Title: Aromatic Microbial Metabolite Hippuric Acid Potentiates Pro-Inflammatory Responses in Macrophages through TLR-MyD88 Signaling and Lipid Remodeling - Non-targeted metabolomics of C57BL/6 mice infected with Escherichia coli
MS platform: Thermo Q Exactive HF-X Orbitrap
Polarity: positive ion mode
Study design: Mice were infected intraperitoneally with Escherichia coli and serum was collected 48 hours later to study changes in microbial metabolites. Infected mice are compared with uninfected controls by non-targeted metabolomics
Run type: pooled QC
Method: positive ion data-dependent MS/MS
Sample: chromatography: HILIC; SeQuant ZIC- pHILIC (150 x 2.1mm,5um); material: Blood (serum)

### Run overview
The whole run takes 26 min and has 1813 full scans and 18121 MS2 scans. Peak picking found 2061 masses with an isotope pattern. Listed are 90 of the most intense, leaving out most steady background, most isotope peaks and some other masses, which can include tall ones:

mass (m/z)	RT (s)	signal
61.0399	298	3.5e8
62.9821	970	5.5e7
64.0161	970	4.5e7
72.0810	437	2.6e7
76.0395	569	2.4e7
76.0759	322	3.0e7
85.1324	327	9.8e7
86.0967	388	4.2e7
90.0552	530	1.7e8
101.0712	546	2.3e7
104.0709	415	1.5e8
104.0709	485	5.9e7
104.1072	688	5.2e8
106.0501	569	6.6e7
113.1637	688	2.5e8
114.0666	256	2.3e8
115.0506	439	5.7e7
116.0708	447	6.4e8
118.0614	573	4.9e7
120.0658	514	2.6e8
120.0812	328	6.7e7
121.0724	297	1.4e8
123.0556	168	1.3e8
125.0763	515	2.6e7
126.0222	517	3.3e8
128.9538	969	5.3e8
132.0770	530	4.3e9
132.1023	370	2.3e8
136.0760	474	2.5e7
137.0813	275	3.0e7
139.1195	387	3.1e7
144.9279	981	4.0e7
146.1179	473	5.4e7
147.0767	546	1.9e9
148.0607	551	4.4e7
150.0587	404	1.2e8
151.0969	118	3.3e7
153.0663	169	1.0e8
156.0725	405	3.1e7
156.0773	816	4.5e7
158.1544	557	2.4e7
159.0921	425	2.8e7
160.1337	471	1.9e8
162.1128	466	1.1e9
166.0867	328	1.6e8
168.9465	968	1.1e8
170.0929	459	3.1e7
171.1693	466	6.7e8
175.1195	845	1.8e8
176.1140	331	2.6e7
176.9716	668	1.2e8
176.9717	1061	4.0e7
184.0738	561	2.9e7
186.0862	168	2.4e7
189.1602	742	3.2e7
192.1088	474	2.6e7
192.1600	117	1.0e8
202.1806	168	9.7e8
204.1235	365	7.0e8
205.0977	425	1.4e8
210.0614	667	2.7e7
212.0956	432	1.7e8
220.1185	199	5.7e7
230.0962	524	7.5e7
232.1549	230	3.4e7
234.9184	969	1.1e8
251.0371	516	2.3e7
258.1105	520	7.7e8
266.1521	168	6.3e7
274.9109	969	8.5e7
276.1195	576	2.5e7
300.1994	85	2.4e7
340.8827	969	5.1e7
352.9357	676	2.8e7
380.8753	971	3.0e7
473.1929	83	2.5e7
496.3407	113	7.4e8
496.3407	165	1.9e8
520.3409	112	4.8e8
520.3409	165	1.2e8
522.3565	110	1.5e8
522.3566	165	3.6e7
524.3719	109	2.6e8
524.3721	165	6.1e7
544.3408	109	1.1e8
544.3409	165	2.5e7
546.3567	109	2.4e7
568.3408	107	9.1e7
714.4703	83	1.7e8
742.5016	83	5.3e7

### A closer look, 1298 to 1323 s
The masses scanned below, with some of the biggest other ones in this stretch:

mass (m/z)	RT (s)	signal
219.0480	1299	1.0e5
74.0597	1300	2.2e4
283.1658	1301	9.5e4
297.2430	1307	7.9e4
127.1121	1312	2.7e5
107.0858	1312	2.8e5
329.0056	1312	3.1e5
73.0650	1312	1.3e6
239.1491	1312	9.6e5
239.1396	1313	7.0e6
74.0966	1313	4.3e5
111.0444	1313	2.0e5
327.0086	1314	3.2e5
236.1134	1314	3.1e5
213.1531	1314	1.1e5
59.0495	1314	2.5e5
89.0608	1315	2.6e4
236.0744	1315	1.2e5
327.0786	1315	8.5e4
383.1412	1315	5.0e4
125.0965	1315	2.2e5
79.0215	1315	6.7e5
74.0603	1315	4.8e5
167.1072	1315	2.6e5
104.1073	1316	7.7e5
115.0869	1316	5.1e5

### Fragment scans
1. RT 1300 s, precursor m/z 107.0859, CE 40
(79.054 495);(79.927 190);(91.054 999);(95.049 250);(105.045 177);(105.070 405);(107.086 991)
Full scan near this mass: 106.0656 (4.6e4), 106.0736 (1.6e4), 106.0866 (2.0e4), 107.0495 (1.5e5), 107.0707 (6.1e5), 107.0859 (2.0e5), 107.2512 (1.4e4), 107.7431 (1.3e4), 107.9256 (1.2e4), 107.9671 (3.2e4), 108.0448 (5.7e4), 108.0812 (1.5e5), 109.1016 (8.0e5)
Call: Ion formula C8H11+; adduct and structure open. Estimated probability 1.00.
Annotated peaks:
  107.086 precursor
  91.054 C7H7+ loss of CH4
  79.054 C6H7+ loss of C2H4
Ranked candidates for C8H12O [M+H-H2O]+:
  2,5-dimethylcyclohexa-2,4-dien-1-ol, CC1=CC=C(C)C(O)C1: 0.07
  1,5-dimethylcyclohexa-2,4-dien-1-ol, CC1=CC=CC(C)(O)C1: 0.06
  1,4-dimethylcyclohexa-2,4-dien-1-ol, CC1=CCC(C)(O)C=C1: 0.05
  other: 0.82

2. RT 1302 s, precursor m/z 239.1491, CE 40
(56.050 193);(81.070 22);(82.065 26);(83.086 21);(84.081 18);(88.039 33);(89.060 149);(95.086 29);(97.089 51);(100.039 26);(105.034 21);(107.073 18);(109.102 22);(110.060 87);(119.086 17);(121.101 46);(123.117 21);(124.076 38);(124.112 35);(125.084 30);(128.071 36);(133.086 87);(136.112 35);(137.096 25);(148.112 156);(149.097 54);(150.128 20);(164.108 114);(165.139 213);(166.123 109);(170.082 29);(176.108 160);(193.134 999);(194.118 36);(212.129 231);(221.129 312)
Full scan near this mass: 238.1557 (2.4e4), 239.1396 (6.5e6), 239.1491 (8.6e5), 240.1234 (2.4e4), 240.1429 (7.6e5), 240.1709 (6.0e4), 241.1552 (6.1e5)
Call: Small ions: 166.123 C10H16NO+, 165.139 C10H17N2+, 164.108 C10H14NO+, 149.097 C10H13O+, 133.086 C6H13O3+, 110.060 C6H8NO+, 89.060 C4H9O2+, 56.050 C3H6N+. The spectrum may be mixed.

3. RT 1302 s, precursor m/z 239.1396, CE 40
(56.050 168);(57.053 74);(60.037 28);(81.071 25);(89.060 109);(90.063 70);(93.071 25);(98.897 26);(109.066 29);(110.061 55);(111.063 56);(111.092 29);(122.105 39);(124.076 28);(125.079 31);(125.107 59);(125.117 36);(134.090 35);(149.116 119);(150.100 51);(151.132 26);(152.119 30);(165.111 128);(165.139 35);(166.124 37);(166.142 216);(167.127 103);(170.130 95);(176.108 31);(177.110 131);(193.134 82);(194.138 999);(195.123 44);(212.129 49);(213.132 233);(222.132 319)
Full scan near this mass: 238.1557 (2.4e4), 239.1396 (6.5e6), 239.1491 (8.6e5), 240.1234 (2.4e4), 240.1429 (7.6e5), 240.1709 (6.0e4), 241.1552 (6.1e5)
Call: Ion formula probably C12H19N2O3+. Another ion of the same compound would help confirm this. Much of the strong signal is not assigned to this ion.

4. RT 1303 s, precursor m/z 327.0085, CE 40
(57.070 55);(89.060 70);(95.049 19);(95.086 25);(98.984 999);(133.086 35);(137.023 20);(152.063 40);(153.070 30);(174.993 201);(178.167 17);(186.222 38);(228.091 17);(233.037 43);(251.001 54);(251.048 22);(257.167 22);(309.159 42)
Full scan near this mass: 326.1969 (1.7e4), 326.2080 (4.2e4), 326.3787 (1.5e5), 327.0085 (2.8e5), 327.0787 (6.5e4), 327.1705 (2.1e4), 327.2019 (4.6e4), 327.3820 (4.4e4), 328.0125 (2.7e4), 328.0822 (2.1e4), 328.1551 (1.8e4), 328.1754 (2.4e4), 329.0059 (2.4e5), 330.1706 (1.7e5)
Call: Ion formula probably C9H19Cl3O4P+. Estimated probability 0.88. Likely class: Organic phosphoric acids and derivatives.
Annotated peaks:
  57.070 C4H9+

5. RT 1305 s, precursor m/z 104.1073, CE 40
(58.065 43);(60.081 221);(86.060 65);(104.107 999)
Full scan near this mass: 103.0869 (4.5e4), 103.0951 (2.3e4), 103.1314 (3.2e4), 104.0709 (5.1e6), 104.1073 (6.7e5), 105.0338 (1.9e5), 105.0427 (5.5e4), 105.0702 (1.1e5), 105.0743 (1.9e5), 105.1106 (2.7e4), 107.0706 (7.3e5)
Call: [M]+ of C5H14NO; a weak lead is Choline, C[N+](C)(C)CCO or something close to it. Estimated probability 0.61. The spectrum may be mixed.
Annotated peaks:
  104.107 precursor
  60.081 C3H10N+ loss of C2H4O
  58.065 C3H8N+ loss of C2H6O
Ranked candidates for C5H14NO [M]+:
  Choline, C[N+](C)(C)CCO: 0.46
  other: 0.54

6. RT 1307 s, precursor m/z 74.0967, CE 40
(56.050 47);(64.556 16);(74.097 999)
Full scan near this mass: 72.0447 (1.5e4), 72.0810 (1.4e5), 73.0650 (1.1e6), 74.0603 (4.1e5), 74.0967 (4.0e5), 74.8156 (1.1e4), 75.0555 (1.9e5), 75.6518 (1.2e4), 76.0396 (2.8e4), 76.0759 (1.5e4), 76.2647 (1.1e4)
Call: Ion formula C4H12N+; adduct and structure open. This scan alone may not settle the call. The spectrum may be mixed.

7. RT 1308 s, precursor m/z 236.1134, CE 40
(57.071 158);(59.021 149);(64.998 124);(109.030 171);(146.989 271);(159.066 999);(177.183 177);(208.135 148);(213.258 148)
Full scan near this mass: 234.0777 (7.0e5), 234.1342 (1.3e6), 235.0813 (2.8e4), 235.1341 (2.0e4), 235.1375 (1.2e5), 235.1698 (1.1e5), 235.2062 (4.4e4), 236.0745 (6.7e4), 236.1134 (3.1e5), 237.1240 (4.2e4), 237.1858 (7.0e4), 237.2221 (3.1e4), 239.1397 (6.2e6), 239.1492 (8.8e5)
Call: [M+NH4]+ of C9H14O6; best candidate, uncertain: triacetin, CC(=O)OCC(COC(C)=O)OC(C)=O.

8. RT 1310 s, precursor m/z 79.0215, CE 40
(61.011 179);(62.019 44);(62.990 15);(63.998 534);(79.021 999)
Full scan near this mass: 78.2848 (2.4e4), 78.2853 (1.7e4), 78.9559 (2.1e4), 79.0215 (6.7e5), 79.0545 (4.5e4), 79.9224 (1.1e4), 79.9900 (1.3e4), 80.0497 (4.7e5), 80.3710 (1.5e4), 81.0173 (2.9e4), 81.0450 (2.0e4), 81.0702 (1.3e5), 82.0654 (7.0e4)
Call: [M+H]+ of C2H6OS; probably Dimethyl sulfoxide, C[S+](C)[O-] or a near isomer. Estimated probability 0.87.
Annotated peaks:
  79.021 precursor
  61.011 C2H5S+ loss of H2O
Ranked candidates for C2H6OS [M+H]+:
  Dimethyl sulfoxide, C[S+](C)[O-]: 0.45
  other: 0.55

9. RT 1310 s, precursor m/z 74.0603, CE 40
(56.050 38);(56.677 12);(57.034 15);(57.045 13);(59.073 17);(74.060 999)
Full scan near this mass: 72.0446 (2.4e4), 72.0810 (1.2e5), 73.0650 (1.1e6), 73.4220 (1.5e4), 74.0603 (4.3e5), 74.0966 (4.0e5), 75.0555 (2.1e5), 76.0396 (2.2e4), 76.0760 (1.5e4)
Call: C3H8NO+; most likely C3H7NO as [M+H]+. No structure assigned. Estimated probability 0.95. The spectrum may be mixed.
Annotated peaks:
  74.060 precursor
  57.034 C3H5O+ loss of NH3
  56.050 C3H6N+ loss of H2O
Ranked candidates for C3H7NO [M+H]+:
  Propanamide, CCC(N)=O: 0.16
  Aminoacetone, CC(=O)CN: 0.09
  N-Methylacetamide, CNC(C)=O: 0.08
  Isoxazolidine, C1CNOC1: 0.07
  Oxazolidine, C1COCN1: 0.06
  other: 0.54

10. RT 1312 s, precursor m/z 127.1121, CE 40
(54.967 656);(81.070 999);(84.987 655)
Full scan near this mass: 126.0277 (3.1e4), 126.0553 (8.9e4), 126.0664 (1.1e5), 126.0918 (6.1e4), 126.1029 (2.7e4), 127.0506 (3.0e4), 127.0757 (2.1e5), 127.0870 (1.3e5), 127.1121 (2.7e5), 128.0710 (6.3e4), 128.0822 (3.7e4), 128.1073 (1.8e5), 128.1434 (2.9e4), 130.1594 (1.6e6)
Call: Ion formula C8H15O+; adduct and structure open. The spectrum may be mixed.

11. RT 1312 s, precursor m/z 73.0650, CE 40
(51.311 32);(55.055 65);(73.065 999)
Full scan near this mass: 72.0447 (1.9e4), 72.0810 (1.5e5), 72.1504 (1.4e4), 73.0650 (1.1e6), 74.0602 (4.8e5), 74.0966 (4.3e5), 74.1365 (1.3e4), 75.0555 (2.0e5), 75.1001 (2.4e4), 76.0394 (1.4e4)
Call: C4H9O+; most likely C4H8O as [M+H]+. No structure assigned. This scan alone may not settle the call. Estimated probability 0.83.
Annotated peaks:
  73.065 precursor
  55.055 C4H7+ loss of H2O
Ranked candidates for C4H8O [M+H]+:
  Butanone, CCC(C)=O: 0.48
  2-methylpropanal, CC(C)C=O: 0.16
  other: 0.36

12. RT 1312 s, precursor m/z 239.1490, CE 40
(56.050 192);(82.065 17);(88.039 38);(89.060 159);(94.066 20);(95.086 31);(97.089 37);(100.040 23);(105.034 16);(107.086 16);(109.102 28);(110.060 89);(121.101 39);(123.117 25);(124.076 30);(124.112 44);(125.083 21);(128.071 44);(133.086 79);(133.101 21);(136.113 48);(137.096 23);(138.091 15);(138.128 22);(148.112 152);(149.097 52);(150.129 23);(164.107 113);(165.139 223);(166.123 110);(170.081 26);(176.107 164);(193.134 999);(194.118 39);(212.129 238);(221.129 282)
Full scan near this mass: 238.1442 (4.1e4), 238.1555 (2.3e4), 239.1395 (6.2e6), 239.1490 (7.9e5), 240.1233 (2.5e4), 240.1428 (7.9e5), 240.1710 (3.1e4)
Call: Small ions: 166.123 C10H16NO+, 165.139 C10H17N2+, 164.107 C10H14NO+, 133.086 C6H13O3+, 110.060 C6H8NO+, 89.060 C4H9O2+, 56.050 C3H6N+. The spectrum may be mixed.

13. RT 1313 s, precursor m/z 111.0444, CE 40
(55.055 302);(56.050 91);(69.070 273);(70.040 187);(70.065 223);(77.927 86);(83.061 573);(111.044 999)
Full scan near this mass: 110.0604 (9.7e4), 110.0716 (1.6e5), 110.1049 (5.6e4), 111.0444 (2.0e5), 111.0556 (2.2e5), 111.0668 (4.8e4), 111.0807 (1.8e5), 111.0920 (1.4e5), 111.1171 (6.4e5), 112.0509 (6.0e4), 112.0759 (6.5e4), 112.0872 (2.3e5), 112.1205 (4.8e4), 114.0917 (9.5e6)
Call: Small ions: 70.040 C2H4N3+, 55.055 C4H7+. The spectrum may be mixed.

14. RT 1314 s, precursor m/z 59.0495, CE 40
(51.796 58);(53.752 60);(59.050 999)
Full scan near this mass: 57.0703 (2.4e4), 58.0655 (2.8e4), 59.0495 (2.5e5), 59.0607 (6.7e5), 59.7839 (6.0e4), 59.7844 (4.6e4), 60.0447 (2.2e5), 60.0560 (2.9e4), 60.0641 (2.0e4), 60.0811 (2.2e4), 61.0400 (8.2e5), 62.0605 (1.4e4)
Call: Ion formula C3H7O+; adduct and structure open. Possibly formed in the source. The spectrum may be mixed.

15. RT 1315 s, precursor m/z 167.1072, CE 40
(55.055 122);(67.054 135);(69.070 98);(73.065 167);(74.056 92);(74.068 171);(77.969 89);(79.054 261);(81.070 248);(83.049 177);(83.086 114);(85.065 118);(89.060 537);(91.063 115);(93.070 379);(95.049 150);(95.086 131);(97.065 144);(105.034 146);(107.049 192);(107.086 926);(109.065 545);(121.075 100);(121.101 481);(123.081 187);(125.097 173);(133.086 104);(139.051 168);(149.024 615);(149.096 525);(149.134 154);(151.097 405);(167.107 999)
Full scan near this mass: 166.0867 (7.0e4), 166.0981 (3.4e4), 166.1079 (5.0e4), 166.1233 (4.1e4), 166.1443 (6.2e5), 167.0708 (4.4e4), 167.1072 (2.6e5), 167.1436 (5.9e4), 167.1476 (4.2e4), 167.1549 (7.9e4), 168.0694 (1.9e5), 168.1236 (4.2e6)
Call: C10H15O2+; most likely C10H14O2 as [M+H]+. No structure assigned. Estimated probability 0.85. The spectrum may be mixed.
Annotated peaks:
  167.107 precursor
  149.096 C10H13O+ loss of H2O
  125.097 C8H13O+ loss of C2H2O
  123.081 C8H11O+ loss of C2H4O
  121.101 C9H13+ loss of CH2O2
  109.065 C7H9O+ loss of C3H6O
  107.086 C8H11+ loss of C2H4O2
  107.049 C7H7O+ loss of C3H8O
  105.034 C7H5O+
  97.065 C6H9O+ loss of C4H6O
  95.086 C7H11+ loss of C3H4O2
  95.049 C6H7O+ loss of C4H8O
  93.070 C7H9+ loss of C3H6O2
  85.065 C5H9O+ loss of C5H6O
  83.086 C6H11+ loss of C4H4O2
  83.049 C5H7O+ loss of C5H8O
  81.070 C6H9+ loss of C4H6O2
  79.054 C6H7+ loss of C4H8O2
  73.065 C4H9O+ loss of C6H6O
  69.070 C5H9+ loss of C5H6O2
  67.054 C5H7+ loss of C5H8O2
  55.055 C4H7+ loss of C6H8O2

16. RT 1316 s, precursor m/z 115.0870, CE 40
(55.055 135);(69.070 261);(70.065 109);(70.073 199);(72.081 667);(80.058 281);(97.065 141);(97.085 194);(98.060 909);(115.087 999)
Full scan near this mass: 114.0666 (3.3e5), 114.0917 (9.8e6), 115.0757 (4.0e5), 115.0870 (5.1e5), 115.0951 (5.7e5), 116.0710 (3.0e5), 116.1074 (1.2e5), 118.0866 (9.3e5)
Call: Mass differences fit NH3 to 98.060, HNCO to 72.081. Small ions: 98.060 C5H8NO+, 72.081 C4H10N+, 70.065 C4H8N+, 69.070 C5H9+, 55.055 C4H7+. The spectrum may be mixed.

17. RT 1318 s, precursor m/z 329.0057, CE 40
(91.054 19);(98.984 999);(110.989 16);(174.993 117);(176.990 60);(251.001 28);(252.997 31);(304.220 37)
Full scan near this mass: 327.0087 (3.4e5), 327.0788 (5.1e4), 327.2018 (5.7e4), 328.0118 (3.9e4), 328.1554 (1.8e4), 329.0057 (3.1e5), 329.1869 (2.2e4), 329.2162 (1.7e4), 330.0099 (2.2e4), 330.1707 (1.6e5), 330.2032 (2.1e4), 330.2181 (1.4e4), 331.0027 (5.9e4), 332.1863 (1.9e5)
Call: Ion formula probably C9H19Cl3O4P+. Estimated probability 0.86. Likely class: Organic phosphoric acids and derivatives. What was isolated is the M+2 isotope of that ion.

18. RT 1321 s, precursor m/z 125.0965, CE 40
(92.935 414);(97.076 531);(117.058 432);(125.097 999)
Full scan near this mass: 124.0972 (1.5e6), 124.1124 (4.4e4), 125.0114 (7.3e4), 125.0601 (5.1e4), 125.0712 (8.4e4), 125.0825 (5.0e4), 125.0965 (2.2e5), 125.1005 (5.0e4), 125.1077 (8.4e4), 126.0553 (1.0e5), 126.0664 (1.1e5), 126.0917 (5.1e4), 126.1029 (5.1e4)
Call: Ion formula probably C8H13O+. The spectrum may be mixed.

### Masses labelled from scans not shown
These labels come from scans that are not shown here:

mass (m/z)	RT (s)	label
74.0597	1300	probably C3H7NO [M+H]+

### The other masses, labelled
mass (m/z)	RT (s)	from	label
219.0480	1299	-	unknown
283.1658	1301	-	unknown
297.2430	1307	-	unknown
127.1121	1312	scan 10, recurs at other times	probably C8H15O+ (the spectrum may be mixed) (perhaps background, or a peak's tail)
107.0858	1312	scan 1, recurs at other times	C8H11+ (perhaps background, or a peak's tail)
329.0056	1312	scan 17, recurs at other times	perhaps an isotope peak of C9H19Cl3O4P+ (perhaps background, or a peak's tail)
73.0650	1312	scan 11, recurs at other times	probably C4H8O [M+H]+ (perhaps background, or a peak's tail)
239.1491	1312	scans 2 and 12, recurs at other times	unknown (perhaps background, or a peak's tail)
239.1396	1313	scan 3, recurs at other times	tentatively C12H19N2O3+ (the spectrum may be mixed) (perhaps background, or a peak's tail)
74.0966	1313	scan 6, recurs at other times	probably C4H12N+ (the spectrum may be mixed) (perhaps background, or a peak's tail)
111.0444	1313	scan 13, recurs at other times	unknown (perhaps background, or a peak's tail)
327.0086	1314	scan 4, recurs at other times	tentatively C9H19Cl3O4P+ (perhaps background, or a peak's tail)
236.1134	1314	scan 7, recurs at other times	tentatively triacetin, C9H14O6 [M+NH4]+ (perhaps background, or a peak's tail)
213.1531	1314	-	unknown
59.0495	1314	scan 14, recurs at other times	probably C3H7O+ (the spectrum may be mixed) (perhaps background, or a peak's tail)
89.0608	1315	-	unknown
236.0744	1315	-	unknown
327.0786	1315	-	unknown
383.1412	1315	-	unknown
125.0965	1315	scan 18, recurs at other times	tentatively C8H13O+ (the spectrum may be mixed) (perhaps background, or a peak's tail)
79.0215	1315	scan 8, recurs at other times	likely Dimethyl sulfoxide or an isomer, C2H6OS [M+H]+, usually a lab contaminant (perhaps background, or a peak's tail)
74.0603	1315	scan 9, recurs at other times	probably C3H7NO [M+H]+ (the spectrum may be mixed) (perhaps background, or a peak's tail)
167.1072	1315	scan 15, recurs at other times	probably C10H14O2 [M+H]+ (the spectrum may be mixed) (perhaps background, or a peak's tail)
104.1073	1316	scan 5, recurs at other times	tentatively Choline or an isomer, C5H14NO [M]+ (the spectrum may be mixed) (perhaps background, or a peak's tail)
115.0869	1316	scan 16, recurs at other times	unknown (perhaps background, or a peak's tail)